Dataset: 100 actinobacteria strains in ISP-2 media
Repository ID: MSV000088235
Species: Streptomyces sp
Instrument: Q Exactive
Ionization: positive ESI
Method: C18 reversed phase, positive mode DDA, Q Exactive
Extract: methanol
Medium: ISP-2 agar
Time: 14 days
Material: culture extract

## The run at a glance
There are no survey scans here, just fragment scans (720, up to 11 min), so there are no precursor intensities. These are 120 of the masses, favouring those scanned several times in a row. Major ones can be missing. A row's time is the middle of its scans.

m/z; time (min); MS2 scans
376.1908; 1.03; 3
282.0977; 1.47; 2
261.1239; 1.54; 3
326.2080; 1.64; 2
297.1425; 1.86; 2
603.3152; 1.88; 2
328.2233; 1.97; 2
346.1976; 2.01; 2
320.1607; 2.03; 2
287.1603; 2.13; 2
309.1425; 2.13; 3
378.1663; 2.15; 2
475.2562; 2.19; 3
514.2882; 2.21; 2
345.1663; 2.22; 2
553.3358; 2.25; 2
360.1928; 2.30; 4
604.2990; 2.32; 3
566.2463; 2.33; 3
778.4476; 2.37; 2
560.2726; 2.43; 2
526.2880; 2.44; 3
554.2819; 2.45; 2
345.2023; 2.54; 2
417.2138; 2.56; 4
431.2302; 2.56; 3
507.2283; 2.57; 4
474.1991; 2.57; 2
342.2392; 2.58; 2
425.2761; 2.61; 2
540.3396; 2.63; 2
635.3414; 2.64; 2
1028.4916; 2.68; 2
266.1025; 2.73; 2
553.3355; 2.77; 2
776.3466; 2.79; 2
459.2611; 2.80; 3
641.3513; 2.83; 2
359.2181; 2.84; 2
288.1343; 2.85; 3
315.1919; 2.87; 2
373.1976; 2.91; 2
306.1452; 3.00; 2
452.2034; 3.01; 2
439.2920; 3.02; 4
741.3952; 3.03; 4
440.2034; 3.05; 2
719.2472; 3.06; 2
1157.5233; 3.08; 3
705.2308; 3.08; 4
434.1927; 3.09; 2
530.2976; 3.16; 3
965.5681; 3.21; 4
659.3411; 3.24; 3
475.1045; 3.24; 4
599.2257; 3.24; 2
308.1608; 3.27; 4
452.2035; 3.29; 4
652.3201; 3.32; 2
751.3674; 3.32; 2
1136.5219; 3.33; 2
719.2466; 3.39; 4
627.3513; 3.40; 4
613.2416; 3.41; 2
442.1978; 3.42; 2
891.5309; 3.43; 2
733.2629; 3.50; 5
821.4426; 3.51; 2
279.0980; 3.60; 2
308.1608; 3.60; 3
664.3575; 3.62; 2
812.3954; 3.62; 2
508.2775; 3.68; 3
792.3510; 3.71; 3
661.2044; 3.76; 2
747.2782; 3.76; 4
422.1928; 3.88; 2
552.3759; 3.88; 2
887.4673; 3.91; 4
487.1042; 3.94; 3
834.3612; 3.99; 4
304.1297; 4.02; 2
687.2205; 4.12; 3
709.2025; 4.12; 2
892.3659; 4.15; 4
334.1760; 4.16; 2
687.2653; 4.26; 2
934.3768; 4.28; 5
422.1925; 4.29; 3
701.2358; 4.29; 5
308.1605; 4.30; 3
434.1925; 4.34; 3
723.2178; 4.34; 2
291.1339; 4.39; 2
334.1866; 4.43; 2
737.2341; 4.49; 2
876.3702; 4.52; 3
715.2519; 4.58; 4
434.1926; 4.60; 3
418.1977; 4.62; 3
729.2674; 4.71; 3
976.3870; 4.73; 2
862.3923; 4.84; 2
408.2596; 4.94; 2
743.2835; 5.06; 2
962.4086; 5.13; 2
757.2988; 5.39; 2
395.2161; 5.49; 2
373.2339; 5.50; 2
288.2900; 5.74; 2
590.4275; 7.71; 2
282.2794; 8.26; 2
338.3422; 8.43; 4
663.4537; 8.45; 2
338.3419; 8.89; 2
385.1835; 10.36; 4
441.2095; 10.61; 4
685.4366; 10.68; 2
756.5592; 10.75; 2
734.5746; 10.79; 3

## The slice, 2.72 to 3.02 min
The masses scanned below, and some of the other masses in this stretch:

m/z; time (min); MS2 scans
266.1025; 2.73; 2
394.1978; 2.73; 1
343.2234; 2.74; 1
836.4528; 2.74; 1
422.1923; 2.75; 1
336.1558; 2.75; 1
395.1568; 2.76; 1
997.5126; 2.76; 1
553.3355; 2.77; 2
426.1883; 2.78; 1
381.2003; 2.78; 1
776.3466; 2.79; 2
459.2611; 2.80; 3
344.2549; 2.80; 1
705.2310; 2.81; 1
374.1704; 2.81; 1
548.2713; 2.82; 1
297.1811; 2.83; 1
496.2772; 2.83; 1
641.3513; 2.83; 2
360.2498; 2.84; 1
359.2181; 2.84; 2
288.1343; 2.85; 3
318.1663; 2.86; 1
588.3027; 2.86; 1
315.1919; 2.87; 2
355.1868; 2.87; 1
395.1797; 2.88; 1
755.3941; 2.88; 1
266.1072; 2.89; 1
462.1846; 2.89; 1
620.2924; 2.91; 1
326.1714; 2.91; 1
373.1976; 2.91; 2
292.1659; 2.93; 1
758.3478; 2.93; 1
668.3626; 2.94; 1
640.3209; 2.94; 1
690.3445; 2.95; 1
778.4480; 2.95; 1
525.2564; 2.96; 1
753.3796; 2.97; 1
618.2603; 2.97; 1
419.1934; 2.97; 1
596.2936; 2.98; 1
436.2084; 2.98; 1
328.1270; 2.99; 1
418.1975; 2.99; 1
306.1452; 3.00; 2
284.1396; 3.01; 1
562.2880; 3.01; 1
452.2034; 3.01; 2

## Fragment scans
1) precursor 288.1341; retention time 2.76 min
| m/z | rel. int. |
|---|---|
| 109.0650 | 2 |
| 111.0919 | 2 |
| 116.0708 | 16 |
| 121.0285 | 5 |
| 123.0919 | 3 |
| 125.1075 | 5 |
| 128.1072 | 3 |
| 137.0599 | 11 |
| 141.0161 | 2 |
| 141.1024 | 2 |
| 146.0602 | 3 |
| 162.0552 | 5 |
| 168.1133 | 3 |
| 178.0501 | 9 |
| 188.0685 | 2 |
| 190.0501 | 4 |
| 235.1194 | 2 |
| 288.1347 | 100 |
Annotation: Tentative composition C15H18N3O3+.

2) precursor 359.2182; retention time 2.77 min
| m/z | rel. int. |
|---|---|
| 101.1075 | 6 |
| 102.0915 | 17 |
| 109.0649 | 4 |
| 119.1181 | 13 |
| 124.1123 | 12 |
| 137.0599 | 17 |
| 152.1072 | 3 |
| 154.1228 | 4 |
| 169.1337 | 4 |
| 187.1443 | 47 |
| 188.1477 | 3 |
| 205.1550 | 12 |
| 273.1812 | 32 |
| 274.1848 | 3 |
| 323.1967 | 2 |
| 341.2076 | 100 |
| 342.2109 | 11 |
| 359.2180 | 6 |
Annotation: Mass differences fit H2O to 341.2076. Tentative composition C17H31N2O6+. This scan alone may not settle the call.

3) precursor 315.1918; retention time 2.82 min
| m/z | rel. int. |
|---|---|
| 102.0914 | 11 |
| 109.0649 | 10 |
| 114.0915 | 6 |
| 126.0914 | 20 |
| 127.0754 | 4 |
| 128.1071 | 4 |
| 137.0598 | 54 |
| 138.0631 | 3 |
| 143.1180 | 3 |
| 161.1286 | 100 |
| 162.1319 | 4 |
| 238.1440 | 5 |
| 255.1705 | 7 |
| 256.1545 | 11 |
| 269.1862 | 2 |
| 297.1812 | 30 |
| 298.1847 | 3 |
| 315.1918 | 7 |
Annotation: The ion is C15H27N2O5+.

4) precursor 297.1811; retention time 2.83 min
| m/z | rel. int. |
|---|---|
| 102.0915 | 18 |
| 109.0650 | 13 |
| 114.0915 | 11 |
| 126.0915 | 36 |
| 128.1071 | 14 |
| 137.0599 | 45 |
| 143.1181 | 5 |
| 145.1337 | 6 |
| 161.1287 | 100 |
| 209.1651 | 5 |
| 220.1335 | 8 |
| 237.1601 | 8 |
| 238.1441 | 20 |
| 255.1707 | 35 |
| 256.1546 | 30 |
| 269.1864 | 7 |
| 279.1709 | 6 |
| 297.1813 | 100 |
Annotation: The ion is C15H25N2O4+.

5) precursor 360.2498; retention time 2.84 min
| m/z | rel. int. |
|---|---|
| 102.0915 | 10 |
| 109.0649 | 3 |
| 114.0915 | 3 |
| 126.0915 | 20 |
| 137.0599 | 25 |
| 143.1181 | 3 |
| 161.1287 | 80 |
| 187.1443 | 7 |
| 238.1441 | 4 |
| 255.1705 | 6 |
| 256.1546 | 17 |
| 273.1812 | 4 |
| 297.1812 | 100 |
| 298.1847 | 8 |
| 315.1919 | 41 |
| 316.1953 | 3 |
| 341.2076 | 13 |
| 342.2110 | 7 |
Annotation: Mass differences fit C2H7N to 315.1919. Fragments with one fitting formula: 161.1287 C7H17N2O2+, 126.0915 C7H12NO+, 102.0915 C5H12NO+. Formula candidates: C17H34N3O5+ 0.24.

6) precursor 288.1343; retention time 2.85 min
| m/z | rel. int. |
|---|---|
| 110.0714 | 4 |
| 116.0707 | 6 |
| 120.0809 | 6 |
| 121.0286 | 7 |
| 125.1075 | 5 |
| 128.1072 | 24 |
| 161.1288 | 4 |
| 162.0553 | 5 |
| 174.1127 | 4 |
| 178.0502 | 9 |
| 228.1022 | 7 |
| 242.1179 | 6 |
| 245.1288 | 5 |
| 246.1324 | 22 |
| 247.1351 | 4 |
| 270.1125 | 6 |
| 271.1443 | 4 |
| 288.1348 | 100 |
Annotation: Mass differences fit HNCO to 245.1288. Tentative composition C15H18N3O3+. This scan alone may not settle the call.

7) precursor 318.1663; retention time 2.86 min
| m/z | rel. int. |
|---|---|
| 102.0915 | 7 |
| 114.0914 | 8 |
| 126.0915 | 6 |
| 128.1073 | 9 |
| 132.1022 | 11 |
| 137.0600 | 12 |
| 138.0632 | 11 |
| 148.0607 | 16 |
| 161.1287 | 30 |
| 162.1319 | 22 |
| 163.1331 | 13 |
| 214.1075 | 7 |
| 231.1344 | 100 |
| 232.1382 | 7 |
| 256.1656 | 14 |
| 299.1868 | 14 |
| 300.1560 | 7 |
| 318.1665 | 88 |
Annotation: Tentative composition C13H24N3O6+.

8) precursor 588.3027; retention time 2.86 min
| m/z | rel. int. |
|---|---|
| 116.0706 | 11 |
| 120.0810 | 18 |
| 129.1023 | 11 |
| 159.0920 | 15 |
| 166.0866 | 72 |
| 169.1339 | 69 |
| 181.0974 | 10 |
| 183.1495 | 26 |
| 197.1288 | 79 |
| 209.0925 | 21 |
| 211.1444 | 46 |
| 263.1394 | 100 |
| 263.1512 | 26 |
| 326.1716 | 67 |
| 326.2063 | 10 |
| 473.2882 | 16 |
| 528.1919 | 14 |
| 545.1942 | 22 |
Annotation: C29H42N5O8+; most likely C29H41N5O8 as [M+H]+. No structure assigned. Likely class: Polypeptides.
Structure candidates for C29H41N5O8 [M+H]+, most likely first:
  CC(C)C(NC(=O)C1CCCN1)C(=O)NC(CCC(=O)O)C(=O)N1CCCC1C(=O)NC(Cc1ccccc1)C(=O)O (0.49)
  none of these (0.51)

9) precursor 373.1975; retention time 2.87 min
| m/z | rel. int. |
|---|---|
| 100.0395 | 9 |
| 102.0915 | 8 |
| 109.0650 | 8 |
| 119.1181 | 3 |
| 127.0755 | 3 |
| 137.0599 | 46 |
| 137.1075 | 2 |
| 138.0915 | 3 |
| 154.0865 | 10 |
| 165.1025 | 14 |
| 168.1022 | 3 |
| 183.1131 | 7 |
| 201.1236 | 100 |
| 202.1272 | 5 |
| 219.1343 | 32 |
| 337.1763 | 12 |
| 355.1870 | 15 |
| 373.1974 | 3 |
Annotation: Mass differences fit H2O to 355.1870, 2 H2O to 337.1763. Formula candidates: C17H29N2O7+ 0.73; C18H25N6O3+ 0.09. If right, neutral C17H28N2O7, [M+H]+. Assuming C17H29N2O7+: fragment formulas: 201.1236 C9H17N2O3+, 137.0599 C8H9O2+.

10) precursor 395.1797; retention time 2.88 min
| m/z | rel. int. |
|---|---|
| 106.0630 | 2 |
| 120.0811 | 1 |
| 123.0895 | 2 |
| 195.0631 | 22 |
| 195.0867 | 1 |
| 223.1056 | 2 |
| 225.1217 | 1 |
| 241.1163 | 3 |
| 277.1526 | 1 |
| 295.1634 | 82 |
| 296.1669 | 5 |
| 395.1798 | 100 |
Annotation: Formula candidates: C17H28N2NaO7+ 0.09.

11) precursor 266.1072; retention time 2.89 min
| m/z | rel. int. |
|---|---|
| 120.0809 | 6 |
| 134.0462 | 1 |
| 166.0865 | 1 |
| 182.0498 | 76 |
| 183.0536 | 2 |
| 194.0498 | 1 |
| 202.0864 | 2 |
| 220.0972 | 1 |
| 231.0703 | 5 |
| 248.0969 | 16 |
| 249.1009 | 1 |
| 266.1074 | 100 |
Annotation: Mass differences fit H2O to 248.0969. Assigned ions: 248.0969 C11H14N5S+, 231.0703 C11H11N4S+, 182.0498 C6H8N5S+, 120.0809 C8H10N+. [M+H]+ of C11H15N5OS, probably CSc1nc(NCC=C(C)CO)c2[nH]cnc2n1. Likely class: Imidazopyrimidines.
Structure candidates for C11H15N5OS [M+H]+, most likely first:
  CSc1nc(NCC=C(C)CO)c2[nH]cnc2n1 (0.79)
  none of these (0.21)

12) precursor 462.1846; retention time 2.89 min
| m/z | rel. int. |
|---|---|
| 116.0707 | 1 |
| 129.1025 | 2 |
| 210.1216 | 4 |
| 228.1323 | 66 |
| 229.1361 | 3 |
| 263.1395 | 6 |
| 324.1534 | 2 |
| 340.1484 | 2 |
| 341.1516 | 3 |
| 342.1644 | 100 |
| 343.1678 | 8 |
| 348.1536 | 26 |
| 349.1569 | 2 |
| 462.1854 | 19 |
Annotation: Tentative composition C20H29N3NaO8+. Another ion of the same compound would help confirm this.

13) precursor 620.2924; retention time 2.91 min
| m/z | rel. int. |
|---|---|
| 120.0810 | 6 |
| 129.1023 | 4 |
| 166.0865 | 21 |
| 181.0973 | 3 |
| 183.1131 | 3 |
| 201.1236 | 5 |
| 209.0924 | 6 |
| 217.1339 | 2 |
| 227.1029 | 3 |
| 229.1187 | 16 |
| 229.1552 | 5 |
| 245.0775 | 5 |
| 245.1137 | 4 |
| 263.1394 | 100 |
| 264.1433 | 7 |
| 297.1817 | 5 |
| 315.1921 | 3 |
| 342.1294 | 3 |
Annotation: C29H42N5O10+; most likely C29H41N5O10 as [M+H]+. No structure assigned.
Structure candidates for C29H41N5O10 [M+H]+, most likely first:
  CC(C)CC(N)C(=O)NC(CC(=O)O)C(=O)NC(CCC(=O)O)C(=O)N1CCCC1C(=O)NC(Cc1ccccc1)C(=O)O (in silico) (0.06)
  CCC(C)C(N)C(=O)NC(CC(=O)O)C(=O)NC(CCC(=O)O)C(=O)N1CCCC1C(=O)NC(Cc1ccccc1)C(=O)O (in silico) (0.05)
  none of these (0.89)

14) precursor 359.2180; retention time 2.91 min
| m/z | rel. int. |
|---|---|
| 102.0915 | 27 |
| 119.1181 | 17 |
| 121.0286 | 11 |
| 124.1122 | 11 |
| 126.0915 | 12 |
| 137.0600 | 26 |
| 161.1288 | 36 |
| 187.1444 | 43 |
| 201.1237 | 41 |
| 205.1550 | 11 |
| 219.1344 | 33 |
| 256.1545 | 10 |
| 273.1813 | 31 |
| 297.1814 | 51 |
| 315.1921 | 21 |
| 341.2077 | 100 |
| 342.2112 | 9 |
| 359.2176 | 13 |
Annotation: Tentative composition C17H31N2O6+.

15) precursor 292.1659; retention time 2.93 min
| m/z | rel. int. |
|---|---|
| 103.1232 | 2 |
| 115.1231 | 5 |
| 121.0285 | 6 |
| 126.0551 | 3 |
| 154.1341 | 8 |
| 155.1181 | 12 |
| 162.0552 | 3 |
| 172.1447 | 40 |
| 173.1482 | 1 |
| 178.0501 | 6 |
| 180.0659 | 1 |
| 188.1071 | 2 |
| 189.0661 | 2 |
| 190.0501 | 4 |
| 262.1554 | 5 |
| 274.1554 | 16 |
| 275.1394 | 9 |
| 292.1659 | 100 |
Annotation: Peaks explained: 274.1554 C15H20N3O2+, 172.1447 C8H18N3O+. Tentative composition C15H22N3O3+.

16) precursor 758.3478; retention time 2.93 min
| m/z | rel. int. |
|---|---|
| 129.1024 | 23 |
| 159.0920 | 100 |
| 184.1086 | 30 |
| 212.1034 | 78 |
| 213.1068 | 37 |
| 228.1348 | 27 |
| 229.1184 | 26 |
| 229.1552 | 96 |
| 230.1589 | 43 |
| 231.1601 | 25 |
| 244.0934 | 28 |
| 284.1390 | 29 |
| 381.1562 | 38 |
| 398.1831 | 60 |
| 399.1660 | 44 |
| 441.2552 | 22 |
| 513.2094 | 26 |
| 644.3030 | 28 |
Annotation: Peaks explained: 229.1552 C11H21N2O3+, 212.1034 C9H14N3O3+, 184.1086 C8H14N3O2+, 159.0920 C10H11N2+. C34H48N9O11+; most likely C34H47N9O11 as [M+H]+. No structure assigned. Likely class: Polypeptides.
Structure candidates for C34H47N9O11 [M+H]+, most likely first:
  CC(C)C(NC(=O)C(CCC(N)=O)NC(=O)C(CC(=O)O)NC(=O)C(Cc1c[nH]c2ccccc12)NC(=O)C1CCCN1C(=O)C(N)CC(N)=O)C(=O)O (in silico) (0.10)
  none of these (0.90)

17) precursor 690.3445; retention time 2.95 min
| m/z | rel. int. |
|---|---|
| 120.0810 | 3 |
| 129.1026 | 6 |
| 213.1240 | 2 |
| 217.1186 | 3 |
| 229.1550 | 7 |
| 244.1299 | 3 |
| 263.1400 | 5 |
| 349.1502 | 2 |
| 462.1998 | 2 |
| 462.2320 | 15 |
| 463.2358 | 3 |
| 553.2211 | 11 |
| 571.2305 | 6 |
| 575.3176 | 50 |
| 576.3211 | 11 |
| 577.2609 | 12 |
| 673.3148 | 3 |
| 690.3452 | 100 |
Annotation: Tentative composition C30H49N7NaO10+.

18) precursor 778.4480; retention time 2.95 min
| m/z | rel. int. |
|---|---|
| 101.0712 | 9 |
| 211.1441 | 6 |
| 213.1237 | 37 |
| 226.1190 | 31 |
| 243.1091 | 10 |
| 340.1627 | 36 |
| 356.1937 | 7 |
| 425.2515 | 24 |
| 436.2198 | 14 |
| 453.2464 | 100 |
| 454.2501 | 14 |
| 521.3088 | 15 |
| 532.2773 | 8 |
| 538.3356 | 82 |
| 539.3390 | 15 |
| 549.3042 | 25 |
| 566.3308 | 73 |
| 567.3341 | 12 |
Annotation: Tentatively CCC(C)C(NC(=O)C(CC(N)=O)NC(=O)C(CCC(N)=O)NC(=O)C1CCCN1C(=O)C(N)CC(C)C)C(=O)N1CCCC1C(=O)N1CCCC1C(=O)O or a related isomer (C36H59N9O10, [M+H]+). Likely class: Polypeptides.
Structure candidates for C36H59N9O10 [M+H]+, most likely first:
  CCC(C)C(NC(=O)C(CC(N)=O)NC(=O)C(CCC(N)=O)NC(=O)C1CCCN1C(=O)C(N)CC(C)C)C(=O)N1CCCC1C(=O)N1CCCC1C(=O)O (0.24)
  none of these (0.76)

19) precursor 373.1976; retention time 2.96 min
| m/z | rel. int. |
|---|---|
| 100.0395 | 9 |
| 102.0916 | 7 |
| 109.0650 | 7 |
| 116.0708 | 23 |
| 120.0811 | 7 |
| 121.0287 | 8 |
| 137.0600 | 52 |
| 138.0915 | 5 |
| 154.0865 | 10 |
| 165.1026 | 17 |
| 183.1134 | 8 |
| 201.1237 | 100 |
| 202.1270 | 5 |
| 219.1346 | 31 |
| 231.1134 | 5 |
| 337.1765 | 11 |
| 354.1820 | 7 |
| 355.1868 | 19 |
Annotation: Mass differences fit H2O to 355.1868, 2 H2O to 337.1765. Tentative composition C17H29N2O7+. Another ion of the same compound would help confirm this.

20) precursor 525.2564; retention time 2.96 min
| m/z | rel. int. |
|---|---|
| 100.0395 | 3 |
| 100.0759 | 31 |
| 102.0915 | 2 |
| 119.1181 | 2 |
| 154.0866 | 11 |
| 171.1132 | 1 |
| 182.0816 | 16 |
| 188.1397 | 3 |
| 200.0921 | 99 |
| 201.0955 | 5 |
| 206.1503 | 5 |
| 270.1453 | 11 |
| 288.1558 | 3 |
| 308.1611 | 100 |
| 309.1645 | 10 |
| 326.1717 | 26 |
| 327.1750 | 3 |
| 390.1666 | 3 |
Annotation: Fragments with one fitting formula: 154.0866 C8H12NO2+, 100.0759 C5H10NO+.

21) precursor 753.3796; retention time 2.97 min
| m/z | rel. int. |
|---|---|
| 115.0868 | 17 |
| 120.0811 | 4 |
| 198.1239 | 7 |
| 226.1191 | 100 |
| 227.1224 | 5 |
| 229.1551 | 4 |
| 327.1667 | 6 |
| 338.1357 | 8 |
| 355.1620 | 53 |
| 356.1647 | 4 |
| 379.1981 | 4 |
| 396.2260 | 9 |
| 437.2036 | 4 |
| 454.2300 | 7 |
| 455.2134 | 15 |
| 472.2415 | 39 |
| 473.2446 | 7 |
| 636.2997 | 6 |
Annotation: Fragments: 229.1551 C11H21N2O3+, 226.1191 C10H16N3O3+, 198.1239 C9H16N3O2+, 120.0811 C8H10N+, 115.0868 C5H11N2O+. C33H53N8O12+; most likely C33H52N8O12 as [M+H]+. No structure assigned.

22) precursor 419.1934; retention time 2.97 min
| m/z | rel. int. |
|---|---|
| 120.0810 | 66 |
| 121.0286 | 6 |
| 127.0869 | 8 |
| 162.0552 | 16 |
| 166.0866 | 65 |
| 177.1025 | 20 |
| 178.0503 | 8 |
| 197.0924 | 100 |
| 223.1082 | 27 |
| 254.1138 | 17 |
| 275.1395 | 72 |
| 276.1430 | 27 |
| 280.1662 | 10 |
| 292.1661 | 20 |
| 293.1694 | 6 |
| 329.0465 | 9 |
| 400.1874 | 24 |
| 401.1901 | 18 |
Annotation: Fragments: 275.1395 C15H19N2O3+, 197.0924 C9H13N2O3+, 120.0810 C8H10N+. C20H27N4O6+; most likely C20H26N4O6 as [M+H]+. No structure assigned.

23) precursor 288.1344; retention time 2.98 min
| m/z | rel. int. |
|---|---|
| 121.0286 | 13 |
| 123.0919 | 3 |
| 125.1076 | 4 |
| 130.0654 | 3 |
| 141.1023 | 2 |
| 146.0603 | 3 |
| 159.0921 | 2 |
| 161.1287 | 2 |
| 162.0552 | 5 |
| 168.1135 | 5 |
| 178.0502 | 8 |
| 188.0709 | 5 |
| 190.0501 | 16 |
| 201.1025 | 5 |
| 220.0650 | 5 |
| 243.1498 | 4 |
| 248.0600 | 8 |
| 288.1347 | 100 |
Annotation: Mass differences fit C5H7NO3 to 159.0921. Tentative composition C15H18N3O3+.

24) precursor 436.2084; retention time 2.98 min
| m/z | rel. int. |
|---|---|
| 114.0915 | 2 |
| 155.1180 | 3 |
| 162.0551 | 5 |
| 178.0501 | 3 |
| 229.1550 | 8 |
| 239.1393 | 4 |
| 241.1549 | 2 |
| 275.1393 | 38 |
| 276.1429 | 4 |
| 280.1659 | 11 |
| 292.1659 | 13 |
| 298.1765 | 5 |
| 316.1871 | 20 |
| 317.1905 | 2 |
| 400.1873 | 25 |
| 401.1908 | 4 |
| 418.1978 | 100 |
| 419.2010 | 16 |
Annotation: Mass differences fit H2O to 418.1978, 2 H2O to 400.1873. C21H30N3O7+; most likely C21H29N3O7 as [M+H]+. No structure assigned.

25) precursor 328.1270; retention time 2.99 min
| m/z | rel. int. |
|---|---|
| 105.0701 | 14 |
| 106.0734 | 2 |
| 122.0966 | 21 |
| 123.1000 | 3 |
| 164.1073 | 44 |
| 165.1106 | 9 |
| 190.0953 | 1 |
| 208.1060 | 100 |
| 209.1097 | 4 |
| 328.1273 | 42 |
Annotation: Fragments with one fitting formula: 164.1073 C10H14NO+, 122.0966 C8H12N+, 105.0701 C8H9+. Formula candidates: C15H19N3NaO4+ 0.10.

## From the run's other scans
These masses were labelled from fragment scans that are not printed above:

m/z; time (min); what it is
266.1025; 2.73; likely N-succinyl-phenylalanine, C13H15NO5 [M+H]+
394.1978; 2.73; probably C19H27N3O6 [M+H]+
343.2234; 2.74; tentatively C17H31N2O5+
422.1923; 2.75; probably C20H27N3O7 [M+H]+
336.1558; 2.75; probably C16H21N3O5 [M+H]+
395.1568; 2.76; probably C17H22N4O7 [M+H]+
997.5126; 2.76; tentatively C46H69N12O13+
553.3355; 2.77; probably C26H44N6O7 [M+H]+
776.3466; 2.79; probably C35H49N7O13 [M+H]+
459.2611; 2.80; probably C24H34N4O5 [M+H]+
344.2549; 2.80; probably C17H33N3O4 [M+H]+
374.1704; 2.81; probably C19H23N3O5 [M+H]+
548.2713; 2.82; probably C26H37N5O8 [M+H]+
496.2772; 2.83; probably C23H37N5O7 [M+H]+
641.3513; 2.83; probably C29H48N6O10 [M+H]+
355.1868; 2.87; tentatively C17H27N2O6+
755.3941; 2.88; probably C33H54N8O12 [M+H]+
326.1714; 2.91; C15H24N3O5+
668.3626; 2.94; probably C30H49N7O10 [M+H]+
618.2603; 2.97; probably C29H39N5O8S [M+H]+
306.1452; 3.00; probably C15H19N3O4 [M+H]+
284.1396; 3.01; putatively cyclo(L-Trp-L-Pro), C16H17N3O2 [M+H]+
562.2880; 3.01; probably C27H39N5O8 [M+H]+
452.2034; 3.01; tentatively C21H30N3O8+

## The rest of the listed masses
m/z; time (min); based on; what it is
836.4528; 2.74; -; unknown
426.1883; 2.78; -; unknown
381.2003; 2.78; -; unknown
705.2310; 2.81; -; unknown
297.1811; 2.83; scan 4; C15H25N2O4+
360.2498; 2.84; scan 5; unknown
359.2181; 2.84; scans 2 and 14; tentatively C17H31N2O6+
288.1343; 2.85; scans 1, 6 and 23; tentatively C15H18N3O3+
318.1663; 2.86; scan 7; tentatively C13H24N3O6+
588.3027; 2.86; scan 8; probably C29H41N5O8 [M+H]+
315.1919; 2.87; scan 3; C15H27N2O5+
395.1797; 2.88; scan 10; unknown
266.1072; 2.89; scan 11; likely CSc1nc(NCC=C(C)CO)c2[nH]cnc2n1, C11H15N5OS [M+H]+
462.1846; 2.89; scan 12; tentatively C20H29N3NaO8+
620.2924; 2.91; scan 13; probably C29H41N5O10 [M+H]+
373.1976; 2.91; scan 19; tentatively C17H29N2O7+
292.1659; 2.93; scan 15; tentatively C15H22N3O3+
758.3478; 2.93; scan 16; probably C34H47N9O11 [M+H]+
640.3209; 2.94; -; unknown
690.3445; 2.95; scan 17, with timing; probably [M+Na]+ of the molecule that gives 668.3626 (C30H49N7O10)
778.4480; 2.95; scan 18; tentatively CCC(C)C(NC(=O)C(CC(N)=O)NC(=O)C(CCC(N)=O)NC(=O)C1CCCN1C(=O)C(N)CC(C)C)C(=O)N1CCCC1C(=O)N1CCCC1C(=O)O or an isomer, C36H59N9O10 [M+H]+
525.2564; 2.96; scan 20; unknown
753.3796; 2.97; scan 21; probably C33H52N8O12 [M+H]+
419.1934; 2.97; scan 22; probably C20H26N4O6 [M+H]+
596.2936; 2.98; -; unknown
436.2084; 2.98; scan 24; probably C21H29N3O7 [M+H]+
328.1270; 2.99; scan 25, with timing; probably [M+Na]+ of the molecule that gives 306.1452 (C15H19N3O4)
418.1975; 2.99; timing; probably [M+H-H2O]+ of the molecule that gives 436.2084 (C21H29N3O7)

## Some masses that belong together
- At 2.94 min, 2 masses probably come from one molecule, C30H49N7O10: 668.3626 [M+H]+ and 690.3445 [M+Na]+.
- At 2.98 min, 2 masses probably come from one molecule, C21H29N3O7: 436.2084 [M+H]+ and 418.1975 [M+H-H2O]+.
- At 3.00 min, 2 masses probably come from one molecule, C15H19N3O4: 306.1452 [M+H]+ and 328.1270 [M+Na]+.